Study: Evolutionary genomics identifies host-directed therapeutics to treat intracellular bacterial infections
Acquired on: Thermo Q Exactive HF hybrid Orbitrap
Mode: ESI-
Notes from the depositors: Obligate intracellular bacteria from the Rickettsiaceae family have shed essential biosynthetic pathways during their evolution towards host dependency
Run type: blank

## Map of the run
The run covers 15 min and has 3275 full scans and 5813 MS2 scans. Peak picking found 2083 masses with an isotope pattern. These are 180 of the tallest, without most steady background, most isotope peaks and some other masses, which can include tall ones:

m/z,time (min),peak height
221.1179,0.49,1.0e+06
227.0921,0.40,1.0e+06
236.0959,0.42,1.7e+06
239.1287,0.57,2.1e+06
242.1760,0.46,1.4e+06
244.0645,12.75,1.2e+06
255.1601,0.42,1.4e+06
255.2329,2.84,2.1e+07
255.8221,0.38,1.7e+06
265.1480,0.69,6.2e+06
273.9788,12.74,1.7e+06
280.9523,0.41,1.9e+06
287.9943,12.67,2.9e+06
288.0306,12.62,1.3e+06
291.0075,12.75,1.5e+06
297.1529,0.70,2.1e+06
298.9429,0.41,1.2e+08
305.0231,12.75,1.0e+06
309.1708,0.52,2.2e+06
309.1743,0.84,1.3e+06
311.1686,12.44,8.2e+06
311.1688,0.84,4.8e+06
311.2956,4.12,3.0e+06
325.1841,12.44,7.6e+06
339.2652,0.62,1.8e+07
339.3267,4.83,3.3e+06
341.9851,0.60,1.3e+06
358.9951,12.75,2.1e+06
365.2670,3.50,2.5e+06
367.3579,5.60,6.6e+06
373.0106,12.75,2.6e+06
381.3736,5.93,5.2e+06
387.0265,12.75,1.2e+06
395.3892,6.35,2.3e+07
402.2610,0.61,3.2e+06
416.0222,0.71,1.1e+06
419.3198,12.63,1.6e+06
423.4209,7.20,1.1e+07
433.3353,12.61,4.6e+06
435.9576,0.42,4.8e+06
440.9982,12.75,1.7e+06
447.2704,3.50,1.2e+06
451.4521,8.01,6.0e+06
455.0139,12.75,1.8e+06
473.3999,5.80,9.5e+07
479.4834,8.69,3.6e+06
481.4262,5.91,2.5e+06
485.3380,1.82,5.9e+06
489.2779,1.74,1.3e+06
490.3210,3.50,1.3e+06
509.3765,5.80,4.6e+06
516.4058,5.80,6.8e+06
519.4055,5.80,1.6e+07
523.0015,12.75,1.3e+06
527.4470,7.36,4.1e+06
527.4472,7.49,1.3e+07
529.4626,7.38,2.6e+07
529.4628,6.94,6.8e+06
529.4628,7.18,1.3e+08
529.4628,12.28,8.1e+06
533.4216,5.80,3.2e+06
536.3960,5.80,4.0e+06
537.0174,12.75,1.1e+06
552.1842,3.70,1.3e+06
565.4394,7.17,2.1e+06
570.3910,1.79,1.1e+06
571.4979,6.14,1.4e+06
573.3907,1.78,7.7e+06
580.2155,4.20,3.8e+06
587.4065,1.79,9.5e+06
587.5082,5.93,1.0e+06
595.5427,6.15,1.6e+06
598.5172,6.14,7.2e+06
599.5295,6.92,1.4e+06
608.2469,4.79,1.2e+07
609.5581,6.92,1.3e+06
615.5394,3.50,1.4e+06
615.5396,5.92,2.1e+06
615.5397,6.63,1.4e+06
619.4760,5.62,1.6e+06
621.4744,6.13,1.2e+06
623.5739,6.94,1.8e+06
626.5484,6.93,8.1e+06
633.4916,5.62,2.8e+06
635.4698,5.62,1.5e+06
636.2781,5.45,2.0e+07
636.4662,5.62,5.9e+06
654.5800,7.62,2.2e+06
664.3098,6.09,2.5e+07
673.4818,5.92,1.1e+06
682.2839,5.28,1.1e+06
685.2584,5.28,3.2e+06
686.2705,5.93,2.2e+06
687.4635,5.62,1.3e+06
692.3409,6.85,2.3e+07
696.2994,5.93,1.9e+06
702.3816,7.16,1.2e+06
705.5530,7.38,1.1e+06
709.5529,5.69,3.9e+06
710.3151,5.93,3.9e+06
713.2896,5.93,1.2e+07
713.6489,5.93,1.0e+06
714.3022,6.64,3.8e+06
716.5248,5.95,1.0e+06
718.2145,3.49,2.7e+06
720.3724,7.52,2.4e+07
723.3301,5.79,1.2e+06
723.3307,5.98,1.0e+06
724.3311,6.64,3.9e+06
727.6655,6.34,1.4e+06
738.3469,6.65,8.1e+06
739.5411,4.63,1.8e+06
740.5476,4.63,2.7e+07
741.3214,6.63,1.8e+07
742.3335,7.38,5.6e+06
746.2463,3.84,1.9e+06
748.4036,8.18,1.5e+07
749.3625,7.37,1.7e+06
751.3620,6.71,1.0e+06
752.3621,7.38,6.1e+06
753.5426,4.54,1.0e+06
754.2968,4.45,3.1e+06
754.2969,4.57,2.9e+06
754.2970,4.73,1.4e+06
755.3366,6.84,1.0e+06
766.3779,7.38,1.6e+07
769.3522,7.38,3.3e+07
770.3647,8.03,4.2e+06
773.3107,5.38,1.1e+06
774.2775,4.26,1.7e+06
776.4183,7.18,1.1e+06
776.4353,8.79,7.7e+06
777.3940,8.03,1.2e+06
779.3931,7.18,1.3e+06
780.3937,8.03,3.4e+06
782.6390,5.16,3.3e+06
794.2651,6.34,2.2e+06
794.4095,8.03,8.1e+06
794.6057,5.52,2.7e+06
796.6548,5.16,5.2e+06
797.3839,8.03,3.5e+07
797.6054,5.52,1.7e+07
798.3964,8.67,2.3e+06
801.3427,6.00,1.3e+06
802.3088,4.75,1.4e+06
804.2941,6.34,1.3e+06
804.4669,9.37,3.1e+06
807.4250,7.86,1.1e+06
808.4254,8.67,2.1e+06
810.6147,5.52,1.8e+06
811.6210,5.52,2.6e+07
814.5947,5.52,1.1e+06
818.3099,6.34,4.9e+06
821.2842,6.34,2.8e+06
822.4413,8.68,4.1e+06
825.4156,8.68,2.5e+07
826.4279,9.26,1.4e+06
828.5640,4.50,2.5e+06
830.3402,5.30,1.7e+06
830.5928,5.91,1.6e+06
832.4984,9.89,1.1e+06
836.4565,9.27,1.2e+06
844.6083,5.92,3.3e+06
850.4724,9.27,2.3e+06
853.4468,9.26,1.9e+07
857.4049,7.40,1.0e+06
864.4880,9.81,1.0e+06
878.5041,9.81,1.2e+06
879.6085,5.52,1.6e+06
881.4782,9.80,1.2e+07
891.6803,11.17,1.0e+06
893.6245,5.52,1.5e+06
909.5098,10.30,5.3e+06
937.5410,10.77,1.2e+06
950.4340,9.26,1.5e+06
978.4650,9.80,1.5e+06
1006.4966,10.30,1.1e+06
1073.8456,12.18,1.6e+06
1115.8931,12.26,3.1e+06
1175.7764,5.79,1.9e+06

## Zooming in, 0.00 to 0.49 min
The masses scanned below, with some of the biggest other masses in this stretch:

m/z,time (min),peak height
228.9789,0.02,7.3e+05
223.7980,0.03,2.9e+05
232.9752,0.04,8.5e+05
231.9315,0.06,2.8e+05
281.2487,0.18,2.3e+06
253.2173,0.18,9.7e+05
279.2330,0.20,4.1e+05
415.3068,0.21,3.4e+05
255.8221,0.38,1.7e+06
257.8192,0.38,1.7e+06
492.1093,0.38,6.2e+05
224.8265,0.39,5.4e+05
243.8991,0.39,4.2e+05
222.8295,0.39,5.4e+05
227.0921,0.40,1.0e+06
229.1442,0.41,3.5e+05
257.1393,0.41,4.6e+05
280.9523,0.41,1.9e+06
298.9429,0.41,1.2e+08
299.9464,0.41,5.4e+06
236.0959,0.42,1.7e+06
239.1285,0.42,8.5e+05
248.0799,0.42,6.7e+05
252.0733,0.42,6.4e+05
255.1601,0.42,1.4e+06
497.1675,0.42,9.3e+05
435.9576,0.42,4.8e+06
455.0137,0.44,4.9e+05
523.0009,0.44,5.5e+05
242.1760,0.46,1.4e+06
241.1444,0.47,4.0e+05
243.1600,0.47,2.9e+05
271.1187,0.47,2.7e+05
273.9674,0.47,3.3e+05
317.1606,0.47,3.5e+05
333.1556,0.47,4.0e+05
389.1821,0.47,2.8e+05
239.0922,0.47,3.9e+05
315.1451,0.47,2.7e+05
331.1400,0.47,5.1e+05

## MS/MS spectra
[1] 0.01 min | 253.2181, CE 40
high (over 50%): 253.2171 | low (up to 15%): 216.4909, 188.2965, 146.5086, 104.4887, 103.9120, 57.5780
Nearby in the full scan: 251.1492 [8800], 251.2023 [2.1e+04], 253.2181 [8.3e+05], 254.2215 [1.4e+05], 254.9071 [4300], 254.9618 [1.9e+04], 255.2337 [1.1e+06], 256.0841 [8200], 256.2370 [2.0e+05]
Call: Tentative composition C16H29O2-. This scan alone may not settle the call.

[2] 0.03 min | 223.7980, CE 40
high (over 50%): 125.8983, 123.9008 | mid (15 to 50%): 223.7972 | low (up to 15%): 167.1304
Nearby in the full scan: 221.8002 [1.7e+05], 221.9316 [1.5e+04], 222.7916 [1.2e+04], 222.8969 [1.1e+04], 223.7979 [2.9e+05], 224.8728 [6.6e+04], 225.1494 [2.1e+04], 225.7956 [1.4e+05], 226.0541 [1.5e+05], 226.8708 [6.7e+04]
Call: Reads as inorganic or metal-containing ion. This scan alone may not settle the call. Estimated probability 0.78.

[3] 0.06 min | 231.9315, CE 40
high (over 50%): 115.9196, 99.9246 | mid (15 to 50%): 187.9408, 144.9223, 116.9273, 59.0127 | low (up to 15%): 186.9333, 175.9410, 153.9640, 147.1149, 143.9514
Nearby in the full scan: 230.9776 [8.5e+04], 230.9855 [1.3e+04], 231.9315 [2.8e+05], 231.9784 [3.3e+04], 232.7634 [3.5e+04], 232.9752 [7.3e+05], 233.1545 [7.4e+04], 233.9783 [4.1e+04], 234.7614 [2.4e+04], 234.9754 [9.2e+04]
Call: Reads as inorganic or metal-containing ion. Estimated probability 0.80.

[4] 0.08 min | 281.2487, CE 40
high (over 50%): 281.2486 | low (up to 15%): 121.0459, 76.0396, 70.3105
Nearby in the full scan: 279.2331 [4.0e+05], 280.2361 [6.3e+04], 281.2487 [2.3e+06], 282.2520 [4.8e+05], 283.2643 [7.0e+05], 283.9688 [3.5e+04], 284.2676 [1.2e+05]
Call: Tentative composition C18H33O2-. This scan alone may not settle the call.

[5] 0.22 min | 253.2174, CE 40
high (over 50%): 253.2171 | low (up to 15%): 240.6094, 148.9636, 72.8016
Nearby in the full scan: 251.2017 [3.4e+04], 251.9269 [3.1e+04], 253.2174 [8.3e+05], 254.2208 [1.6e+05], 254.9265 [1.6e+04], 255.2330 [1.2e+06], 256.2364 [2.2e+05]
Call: Tentative composition C16H29O2-. This scan alone may not settle the call.

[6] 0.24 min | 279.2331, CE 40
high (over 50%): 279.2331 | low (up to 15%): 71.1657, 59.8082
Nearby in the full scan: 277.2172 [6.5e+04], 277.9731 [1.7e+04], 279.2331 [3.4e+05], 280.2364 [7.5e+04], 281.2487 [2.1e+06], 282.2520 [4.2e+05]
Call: Ion formula C18H31O2-; adduct and structure open. This scan alone may not settle the call.

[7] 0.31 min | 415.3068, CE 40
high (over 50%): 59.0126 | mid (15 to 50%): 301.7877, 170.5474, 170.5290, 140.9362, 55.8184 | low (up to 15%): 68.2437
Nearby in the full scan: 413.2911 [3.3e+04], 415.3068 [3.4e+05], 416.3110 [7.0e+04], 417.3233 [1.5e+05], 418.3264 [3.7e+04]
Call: Tentative composition C23H43O6-. Some main peaks are unassigned, so the spectrum may be mixed.

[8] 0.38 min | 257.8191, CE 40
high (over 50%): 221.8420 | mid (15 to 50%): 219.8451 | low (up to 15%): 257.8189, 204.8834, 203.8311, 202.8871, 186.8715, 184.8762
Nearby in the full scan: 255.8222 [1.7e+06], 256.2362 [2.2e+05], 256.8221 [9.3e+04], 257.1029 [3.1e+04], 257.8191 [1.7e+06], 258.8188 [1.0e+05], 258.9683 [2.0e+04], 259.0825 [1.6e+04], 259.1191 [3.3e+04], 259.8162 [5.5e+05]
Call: Reads as inorganic or metal-containing ion. Estimated probability 0.80.

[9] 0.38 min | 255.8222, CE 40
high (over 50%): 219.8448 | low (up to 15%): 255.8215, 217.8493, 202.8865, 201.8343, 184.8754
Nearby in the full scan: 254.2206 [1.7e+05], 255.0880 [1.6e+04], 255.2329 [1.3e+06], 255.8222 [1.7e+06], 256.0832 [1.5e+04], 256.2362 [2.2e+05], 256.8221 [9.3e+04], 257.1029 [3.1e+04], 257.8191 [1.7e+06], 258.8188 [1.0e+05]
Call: Reads as inorganic or metal-containing ion. Estimated probability 0.80.

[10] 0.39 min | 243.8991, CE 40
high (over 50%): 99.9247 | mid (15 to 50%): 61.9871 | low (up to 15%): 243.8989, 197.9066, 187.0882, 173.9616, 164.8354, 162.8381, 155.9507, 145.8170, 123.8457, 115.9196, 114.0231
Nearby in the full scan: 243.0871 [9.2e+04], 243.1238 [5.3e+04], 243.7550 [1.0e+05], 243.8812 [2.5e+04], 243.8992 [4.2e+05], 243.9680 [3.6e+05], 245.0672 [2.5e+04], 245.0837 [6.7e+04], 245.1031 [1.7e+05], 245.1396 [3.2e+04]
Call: Reads as inorganic or metal-containing ion. Estimated probability 0.80. The spectrum may be mixed.

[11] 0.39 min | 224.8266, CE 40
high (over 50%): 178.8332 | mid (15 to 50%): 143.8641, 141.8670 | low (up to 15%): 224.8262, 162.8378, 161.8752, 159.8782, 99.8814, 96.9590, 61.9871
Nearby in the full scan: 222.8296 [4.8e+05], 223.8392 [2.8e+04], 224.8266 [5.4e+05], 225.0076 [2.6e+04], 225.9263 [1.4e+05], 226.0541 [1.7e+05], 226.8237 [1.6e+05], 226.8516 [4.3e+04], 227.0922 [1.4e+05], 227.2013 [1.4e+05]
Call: Reads as inorganic or metal-containing ion. Estimated probability 0.80.

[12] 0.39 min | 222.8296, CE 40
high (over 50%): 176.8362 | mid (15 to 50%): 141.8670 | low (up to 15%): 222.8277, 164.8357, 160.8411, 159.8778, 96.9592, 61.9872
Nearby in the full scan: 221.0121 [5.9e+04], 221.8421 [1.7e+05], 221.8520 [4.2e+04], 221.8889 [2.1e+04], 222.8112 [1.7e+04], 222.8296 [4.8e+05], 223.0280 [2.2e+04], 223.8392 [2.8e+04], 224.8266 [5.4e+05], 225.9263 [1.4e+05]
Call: Reads as inorganic or metal-containing ion. Estimated probability 0.80.

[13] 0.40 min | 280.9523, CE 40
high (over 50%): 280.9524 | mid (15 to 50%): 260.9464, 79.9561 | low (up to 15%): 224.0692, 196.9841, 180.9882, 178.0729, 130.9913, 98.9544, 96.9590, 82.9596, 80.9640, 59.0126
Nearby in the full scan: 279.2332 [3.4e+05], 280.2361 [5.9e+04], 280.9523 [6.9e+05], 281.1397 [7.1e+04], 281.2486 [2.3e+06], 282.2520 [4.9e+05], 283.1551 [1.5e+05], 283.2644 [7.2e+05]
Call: Reads as inorganic or metal-containing ion. Estimated probability 0.80. The spectrum may be mixed.

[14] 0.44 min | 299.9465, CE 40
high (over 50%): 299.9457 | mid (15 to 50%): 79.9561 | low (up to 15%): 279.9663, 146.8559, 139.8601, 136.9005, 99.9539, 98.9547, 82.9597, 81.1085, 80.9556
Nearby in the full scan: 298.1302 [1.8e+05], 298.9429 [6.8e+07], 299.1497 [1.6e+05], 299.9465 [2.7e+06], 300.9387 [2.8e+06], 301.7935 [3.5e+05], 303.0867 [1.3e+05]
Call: Reads as inorganic or metal-containing ion. Estimated probability 0.80.

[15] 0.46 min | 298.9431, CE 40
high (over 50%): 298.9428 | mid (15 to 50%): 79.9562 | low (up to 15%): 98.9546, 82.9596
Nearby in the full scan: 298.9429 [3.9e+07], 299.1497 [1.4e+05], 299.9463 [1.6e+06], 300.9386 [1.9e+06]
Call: Reads as inorganic or metal-containing ion. Estimated probability 0.80.

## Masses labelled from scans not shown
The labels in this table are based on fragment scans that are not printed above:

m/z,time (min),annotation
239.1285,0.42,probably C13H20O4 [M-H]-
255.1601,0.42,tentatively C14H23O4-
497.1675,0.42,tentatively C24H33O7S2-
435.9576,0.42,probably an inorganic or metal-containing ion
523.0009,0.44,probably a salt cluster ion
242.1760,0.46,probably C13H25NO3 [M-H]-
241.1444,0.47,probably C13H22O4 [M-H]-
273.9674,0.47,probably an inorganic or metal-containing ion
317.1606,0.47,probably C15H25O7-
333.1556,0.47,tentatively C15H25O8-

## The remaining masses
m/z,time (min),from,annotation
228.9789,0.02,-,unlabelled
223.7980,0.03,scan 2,probably an inorganic or metal-containing ion
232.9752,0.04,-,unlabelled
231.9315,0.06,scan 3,probably an inorganic or metal-containing ion
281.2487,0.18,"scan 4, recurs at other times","tentatively C18H33O2- (perhaps background, or a peak's tail)"
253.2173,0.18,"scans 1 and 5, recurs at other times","tentatively C16H29O2- (perhaps background, or a peak's tail)"
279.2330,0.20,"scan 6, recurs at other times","probably C18H31O2- (perhaps background, or a peak's tail)"
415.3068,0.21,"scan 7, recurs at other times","tentatively C23H43O6- (the spectrum may be mixed) (perhaps background, or a peak's tail)"
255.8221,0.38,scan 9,probably an inorganic or metal-containing ion
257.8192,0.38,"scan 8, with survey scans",probably an isotope peak of 255.8221
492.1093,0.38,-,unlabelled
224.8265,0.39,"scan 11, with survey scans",probably an isotope peak of 222.8295
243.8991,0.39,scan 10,probably an inorganic or metal-containing ion
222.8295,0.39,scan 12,probably an inorganic or metal-containing ion
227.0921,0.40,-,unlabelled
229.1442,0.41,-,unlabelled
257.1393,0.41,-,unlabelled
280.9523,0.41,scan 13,probably an inorganic or metal-containing ion
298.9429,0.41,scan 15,probably an inorganic or metal-containing ion
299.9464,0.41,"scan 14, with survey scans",probably an isotope peak of 298.9429
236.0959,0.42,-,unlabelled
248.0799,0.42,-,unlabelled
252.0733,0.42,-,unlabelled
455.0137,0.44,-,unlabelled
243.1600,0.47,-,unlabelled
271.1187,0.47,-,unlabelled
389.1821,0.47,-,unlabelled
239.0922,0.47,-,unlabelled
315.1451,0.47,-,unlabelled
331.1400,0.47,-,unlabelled